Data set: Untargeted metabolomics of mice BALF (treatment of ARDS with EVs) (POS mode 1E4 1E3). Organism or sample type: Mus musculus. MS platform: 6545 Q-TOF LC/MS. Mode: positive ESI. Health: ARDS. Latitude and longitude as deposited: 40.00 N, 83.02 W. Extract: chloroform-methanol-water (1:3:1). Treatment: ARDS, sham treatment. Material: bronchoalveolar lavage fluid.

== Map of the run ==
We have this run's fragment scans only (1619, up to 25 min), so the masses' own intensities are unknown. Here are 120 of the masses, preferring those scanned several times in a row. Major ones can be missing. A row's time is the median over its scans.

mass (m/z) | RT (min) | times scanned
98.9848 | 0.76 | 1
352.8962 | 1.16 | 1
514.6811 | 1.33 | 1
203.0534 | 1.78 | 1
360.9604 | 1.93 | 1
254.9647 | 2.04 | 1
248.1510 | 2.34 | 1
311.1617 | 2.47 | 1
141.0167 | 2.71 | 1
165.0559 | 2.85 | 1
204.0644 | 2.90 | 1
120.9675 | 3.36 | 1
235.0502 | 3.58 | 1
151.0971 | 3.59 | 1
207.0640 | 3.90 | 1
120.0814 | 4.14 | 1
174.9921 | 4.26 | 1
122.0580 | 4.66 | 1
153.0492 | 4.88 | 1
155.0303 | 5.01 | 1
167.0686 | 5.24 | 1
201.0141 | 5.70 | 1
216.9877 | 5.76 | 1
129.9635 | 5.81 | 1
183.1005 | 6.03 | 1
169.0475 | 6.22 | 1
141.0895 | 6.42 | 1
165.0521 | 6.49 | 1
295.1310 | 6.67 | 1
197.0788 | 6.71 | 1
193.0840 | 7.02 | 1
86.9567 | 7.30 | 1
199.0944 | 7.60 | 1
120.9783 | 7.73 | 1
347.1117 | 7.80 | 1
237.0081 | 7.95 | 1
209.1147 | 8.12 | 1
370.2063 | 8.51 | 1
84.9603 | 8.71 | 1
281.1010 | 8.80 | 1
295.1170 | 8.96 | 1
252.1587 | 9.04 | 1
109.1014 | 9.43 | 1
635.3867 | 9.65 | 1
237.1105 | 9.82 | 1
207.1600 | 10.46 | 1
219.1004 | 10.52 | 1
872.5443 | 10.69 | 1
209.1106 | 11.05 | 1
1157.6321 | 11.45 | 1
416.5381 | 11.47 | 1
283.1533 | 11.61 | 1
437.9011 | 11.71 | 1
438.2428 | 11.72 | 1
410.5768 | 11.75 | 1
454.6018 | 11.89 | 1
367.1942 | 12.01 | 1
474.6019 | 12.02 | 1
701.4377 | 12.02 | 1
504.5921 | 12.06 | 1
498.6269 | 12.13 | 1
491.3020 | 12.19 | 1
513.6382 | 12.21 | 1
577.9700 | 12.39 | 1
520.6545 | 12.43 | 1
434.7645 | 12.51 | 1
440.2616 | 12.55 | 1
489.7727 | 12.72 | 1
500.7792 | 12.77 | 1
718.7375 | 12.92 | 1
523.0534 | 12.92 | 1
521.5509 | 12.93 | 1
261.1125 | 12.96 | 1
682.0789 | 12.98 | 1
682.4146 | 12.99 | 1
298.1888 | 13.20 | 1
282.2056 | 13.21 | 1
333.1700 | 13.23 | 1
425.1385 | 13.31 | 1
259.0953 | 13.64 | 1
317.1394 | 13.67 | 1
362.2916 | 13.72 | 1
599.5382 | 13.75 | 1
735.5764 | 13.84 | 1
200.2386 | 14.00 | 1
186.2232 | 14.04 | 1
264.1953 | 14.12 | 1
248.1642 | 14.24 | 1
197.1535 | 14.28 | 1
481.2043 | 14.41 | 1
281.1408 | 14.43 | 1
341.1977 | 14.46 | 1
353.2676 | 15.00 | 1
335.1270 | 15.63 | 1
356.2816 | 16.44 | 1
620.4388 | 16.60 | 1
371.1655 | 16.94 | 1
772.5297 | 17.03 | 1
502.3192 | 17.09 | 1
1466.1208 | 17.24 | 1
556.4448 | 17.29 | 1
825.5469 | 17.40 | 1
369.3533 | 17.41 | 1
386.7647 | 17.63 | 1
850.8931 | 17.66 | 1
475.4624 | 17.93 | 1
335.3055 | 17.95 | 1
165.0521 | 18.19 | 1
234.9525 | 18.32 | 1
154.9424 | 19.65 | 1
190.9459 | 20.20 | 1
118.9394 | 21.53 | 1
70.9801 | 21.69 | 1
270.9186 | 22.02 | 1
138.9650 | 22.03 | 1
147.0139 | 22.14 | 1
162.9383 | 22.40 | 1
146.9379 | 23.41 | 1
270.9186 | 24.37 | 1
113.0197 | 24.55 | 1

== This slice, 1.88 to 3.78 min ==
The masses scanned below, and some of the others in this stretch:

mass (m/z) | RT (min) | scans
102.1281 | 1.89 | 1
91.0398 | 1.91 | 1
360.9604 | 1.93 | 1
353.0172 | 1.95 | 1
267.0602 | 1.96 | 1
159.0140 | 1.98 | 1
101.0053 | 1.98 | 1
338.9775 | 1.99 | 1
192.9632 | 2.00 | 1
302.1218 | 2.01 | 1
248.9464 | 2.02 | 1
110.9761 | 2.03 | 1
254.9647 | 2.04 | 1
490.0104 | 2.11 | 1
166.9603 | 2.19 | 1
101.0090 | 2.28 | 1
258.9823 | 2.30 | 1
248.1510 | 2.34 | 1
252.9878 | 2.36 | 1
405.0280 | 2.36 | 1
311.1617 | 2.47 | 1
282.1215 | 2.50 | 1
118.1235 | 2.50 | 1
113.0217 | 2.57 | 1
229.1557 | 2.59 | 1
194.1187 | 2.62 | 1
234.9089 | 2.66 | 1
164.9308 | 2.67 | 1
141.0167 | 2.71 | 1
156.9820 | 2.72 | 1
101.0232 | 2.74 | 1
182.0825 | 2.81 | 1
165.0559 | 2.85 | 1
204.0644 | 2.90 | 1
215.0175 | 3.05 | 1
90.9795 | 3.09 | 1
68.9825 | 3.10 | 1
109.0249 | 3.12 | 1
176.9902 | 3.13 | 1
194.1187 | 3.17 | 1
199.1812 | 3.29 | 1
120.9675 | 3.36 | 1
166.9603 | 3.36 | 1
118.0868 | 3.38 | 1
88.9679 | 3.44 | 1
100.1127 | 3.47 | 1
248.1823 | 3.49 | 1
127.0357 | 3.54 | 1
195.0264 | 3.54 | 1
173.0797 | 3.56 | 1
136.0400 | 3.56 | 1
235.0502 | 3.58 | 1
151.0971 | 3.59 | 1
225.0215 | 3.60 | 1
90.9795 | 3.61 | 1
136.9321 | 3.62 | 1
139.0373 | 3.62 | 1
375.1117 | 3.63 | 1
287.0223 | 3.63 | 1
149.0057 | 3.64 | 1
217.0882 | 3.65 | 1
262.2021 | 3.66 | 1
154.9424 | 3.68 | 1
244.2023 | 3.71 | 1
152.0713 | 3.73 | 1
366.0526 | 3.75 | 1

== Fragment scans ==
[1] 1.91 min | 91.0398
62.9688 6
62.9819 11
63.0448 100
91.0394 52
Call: Likely formula C3H6O3 ([M+H]+, ion C3H7O3+).
Candidates for C3H6O3 [M+H]+, with the chance of each: Lactic acid, CC(O)C(=O)O, p=28% | 1,1-dihydroxypropan-2-one, CC(=O)C(O)O, p=5% | Dihydroxyacetone, O=C(CO)CO, p=3% | not listed, p=64%
Peak formulas, by exact mass: m/z 63.0448 C2H7O2+ (loss of CO) | m/z 91.0394 precursor

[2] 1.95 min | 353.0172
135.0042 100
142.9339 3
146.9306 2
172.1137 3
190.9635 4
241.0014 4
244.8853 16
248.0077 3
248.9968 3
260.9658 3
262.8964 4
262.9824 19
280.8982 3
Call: Reads as inorganic or metal-containing ion.

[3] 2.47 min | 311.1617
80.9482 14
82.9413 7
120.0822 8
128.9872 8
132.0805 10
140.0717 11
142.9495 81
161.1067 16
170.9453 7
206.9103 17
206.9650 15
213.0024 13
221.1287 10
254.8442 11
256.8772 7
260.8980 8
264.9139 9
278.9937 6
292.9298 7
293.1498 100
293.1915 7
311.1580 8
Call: Ion formula probably C15H23N2O5+. Some main peaks are unassigned, so the spectrum may be mixed.

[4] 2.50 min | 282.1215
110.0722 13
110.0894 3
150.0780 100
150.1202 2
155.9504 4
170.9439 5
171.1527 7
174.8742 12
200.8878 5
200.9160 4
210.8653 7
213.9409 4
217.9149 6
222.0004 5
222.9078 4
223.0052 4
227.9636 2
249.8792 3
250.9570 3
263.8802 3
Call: Ion formula probably C11H16N5O4+.
Peak formulas, by exact mass: m/z 110.0722 C5H8N3+ (loss of C6H8N2O4) | m/z 150.0780 C6H8N5+ (loss of C5H8O4)

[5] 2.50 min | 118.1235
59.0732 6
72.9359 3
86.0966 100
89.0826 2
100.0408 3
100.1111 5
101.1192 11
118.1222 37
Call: The ion is C6H16NO+.
Candidates for C6H15NO [M+H]+, with the chance of each: N,N-diethylethanamine oxide, CC[N+]([O-])(CC)CC, p=10% | not listed, p=90%
Peak formulas, by exact mass: m/z 86.0966 C5H12N+ (loss of CH4O) | m/z 118.1222 precursor

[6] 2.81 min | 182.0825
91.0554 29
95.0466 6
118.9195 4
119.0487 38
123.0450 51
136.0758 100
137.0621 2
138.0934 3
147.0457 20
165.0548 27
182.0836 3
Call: The ion is C9H12NO3+. A better scan would help confirm this.
Peak formulas, by exact mass: m/z 91.0554 C7H7+ (loss of C2H5NO3) | m/z 119.0487 C8H7O+ (loss of CH5NO2) | m/z 123.0450 C7H7O2+ (loss of C2H5NO) | m/z 136.0758 C8H10NO+ (loss of CH2O2) | m/z 165.0548 C9H9O3+ (loss of NH3) | m/z 182.0836 precursor

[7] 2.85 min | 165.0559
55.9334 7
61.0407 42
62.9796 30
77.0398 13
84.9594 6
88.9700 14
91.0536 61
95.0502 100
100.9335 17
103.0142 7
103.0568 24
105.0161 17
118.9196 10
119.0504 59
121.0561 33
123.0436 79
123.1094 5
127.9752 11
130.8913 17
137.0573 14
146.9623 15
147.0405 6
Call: The ion is C9H9O3+.
Peak formulas, by exact mass: m/z 77.0398 C6H5+ (loss of C3H4O3) | m/z 91.0536 C7H7+ (loss of C2H2O3) | m/z 95.0502 C6H7O+ (loss of C3H2O2) | m/z 119.0504 C8H7O+ (loss of CH2O2) | m/z 123.0436 C7H7O2+ (loss of C2H2O)

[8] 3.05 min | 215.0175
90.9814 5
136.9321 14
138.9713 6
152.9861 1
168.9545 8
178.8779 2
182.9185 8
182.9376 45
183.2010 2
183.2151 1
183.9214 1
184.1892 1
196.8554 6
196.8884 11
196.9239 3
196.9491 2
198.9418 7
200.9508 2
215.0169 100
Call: Reads as inorganic or metal-containing ion.

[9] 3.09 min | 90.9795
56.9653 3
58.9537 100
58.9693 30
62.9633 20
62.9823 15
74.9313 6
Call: Reads as inorganic or metal-containing ion.

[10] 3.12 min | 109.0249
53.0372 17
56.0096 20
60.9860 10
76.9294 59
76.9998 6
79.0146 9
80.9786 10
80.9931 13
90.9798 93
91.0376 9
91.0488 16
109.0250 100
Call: Mass differences fit C2H4 to 80.9931, CH2O to 79.0146. No confident formula. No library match.

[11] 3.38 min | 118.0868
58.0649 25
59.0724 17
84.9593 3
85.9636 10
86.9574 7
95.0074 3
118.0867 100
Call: The ion is C5H12NO2+. Class: Carboxylic acids and derivatives.
Peak formulas, by exact mass: m/z 58.0649 C3H8N+ (loss of C2H4O2) | m/z 118.0867 precursor

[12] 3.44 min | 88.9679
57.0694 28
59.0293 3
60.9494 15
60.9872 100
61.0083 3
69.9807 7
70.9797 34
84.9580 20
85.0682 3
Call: Reads as inorganic or metal-containing ion.

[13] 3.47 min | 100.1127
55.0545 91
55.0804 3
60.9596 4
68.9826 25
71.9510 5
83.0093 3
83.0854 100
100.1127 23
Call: The ion is C6H14N+.
Peak formulas, by exact mass: m/z 55.0545 C4H7+ (loss of C2H7N) | m/z 83.0854 C6H11+ (loss of NH3) | m/z 100.1127 precursor

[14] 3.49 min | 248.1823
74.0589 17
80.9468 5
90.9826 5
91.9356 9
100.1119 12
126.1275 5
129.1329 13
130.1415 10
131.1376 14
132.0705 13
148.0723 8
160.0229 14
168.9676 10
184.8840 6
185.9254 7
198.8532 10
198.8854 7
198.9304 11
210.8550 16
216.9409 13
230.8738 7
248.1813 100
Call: No confident formula. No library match.

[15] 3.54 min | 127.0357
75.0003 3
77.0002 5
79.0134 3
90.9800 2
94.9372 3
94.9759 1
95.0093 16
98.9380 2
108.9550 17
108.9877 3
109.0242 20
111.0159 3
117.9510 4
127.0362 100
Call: Reads as magnesium adduct ion (MgC3H7N2O2+). A better scan would help confirm this.

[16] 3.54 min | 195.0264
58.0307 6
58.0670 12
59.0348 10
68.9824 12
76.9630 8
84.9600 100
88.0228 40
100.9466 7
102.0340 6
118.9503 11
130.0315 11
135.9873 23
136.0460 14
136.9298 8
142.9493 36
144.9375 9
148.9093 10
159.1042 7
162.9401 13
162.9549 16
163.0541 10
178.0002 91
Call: Mass differences fit NH3 to 178.0002. No confident formula. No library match.

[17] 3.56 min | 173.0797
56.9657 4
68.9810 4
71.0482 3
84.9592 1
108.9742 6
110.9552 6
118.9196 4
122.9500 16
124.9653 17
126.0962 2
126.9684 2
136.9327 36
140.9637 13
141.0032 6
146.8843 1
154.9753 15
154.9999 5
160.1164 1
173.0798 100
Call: Reads as inorganic or metal-containing ion. A better scan would help confirm this.

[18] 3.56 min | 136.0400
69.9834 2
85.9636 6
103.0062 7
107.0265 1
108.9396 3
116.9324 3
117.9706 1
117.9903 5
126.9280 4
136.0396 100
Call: Likely formula C7H5NO2 ([M+H]+, ion C7H6NO2+).

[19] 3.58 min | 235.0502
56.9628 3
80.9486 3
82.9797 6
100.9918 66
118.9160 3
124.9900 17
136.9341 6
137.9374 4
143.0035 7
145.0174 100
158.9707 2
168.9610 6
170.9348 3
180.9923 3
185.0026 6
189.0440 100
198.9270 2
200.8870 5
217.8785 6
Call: Reads as calcium adduct ion (CaC7H15O6+).

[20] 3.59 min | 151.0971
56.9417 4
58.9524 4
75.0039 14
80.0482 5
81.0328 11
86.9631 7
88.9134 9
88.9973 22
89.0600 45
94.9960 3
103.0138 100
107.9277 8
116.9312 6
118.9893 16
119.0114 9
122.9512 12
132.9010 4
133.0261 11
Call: Likely formula C6H14O4 ([M+H]+, ion C6H15O4+). Some main peaks are unassigned, so the spectrum may be mixed.

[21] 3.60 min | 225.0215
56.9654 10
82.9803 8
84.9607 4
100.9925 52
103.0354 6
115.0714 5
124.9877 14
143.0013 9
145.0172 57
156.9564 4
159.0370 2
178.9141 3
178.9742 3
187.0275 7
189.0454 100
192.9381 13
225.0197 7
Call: Reads as metal adduct ion.

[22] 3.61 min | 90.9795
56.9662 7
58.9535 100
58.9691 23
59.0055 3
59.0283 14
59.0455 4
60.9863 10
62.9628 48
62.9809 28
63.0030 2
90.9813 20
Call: Reads as inorganic or metal-containing ion.

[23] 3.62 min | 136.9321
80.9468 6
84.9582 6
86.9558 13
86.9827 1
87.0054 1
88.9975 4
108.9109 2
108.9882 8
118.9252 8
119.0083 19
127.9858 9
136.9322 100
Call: Reads as inorganic or metal-containing ion.

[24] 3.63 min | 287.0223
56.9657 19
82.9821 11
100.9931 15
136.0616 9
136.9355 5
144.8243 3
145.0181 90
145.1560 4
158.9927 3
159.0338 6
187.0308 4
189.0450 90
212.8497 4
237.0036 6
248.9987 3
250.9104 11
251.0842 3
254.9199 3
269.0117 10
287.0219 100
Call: Mass differences fit H2O to 269.0117, H3PO4 to 189.0450. No confident formula. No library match.

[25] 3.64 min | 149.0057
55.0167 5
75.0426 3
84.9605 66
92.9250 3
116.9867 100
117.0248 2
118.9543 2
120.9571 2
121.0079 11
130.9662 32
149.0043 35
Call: Reads as inorganic or metal-containing ion.

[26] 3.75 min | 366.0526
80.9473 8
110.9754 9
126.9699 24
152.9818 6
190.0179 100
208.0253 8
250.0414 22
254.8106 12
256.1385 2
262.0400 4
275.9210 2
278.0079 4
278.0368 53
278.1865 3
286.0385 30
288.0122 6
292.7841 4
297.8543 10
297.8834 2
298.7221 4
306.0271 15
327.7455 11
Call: Mass differences fit C6H8O6 to 190.0179. No confident formula. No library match.

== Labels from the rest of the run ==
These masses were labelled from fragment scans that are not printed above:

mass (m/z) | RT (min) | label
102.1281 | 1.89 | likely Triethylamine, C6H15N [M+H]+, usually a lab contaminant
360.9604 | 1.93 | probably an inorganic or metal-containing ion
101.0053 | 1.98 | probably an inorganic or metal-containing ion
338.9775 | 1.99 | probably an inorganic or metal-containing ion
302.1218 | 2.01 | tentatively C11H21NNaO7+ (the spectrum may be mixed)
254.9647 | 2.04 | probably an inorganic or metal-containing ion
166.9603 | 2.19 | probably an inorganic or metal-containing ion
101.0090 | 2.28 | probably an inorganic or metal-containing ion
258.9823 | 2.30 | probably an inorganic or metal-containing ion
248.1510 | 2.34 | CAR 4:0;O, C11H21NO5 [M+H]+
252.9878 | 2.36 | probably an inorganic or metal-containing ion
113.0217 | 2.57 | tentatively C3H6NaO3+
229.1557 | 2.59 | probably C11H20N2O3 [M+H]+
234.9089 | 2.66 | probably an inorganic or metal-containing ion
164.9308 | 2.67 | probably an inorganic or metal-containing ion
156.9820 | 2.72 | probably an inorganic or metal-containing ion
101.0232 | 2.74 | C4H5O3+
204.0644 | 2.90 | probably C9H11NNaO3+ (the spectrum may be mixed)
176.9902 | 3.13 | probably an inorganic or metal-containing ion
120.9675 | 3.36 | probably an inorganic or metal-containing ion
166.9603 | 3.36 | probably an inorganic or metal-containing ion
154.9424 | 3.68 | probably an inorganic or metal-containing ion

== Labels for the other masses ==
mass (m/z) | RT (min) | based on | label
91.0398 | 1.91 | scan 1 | probably C3H6O3 [M+H]+
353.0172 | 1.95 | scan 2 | probably an inorganic or metal-containing ion
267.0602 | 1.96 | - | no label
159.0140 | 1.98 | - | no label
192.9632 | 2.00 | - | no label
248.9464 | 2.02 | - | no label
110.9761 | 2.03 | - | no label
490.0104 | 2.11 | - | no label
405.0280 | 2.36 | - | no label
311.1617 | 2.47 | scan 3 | tentatively C15H23N2O5+ (the spectrum may be mixed)
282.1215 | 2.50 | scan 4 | tentatively C11H16N5O4+
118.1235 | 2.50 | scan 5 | C6H16NO+
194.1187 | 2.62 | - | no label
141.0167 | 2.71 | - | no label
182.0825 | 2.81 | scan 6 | probably C9H12NO3+
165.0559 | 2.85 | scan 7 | C9H9O3+
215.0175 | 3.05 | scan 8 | probably an inorganic or metal-containing ion
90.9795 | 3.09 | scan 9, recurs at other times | probably an inorganic or metal-containing ion (perhaps background, or a peak's tail)
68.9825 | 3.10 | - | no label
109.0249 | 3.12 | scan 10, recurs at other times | no label (perhaps background, or a peak's tail)
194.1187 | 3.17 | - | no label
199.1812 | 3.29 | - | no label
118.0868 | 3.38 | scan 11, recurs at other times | C5H12NO2+ (perhaps background, or a peak's tail)
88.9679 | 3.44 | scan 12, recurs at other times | probably an inorganic or metal-containing ion (perhaps background, or a peak's tail)
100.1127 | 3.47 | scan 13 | C6H14N+
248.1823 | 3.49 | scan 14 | no label
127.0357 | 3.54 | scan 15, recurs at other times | probably a magnesium adduct ion (perhaps background, or a peak's tail)
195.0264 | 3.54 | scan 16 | no label
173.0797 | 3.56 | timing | probably [M+Na]+ of the molecule that gives 151.0971 (C6H14O4)
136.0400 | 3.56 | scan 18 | probably C7H5NO2 [M+H]+
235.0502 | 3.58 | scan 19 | probably a calcium adduct ion
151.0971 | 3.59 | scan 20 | probably C6H14O4 [M+H]+ (the spectrum may be mixed)
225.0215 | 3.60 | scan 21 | probably a metal adduct ion
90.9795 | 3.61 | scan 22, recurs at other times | probably an inorganic or metal-containing ion (perhaps background, or a peak's tail)
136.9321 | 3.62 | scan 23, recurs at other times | probably an inorganic or metal-containing ion (perhaps background, or a peak's tail)
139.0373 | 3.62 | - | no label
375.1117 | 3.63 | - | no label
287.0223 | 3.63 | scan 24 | no label
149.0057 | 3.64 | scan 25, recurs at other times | probably an inorganic or metal-containing ion (perhaps background, or a peak's tail)
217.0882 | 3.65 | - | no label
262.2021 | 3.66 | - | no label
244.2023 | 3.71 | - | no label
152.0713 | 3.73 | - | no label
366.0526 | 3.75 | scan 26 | no label

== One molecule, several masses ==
- At 3.59 min, 2 masses probably come from one molecule, C6H14O4: 151.0971 [M+H]+ and 173.0797 [M+Na]+.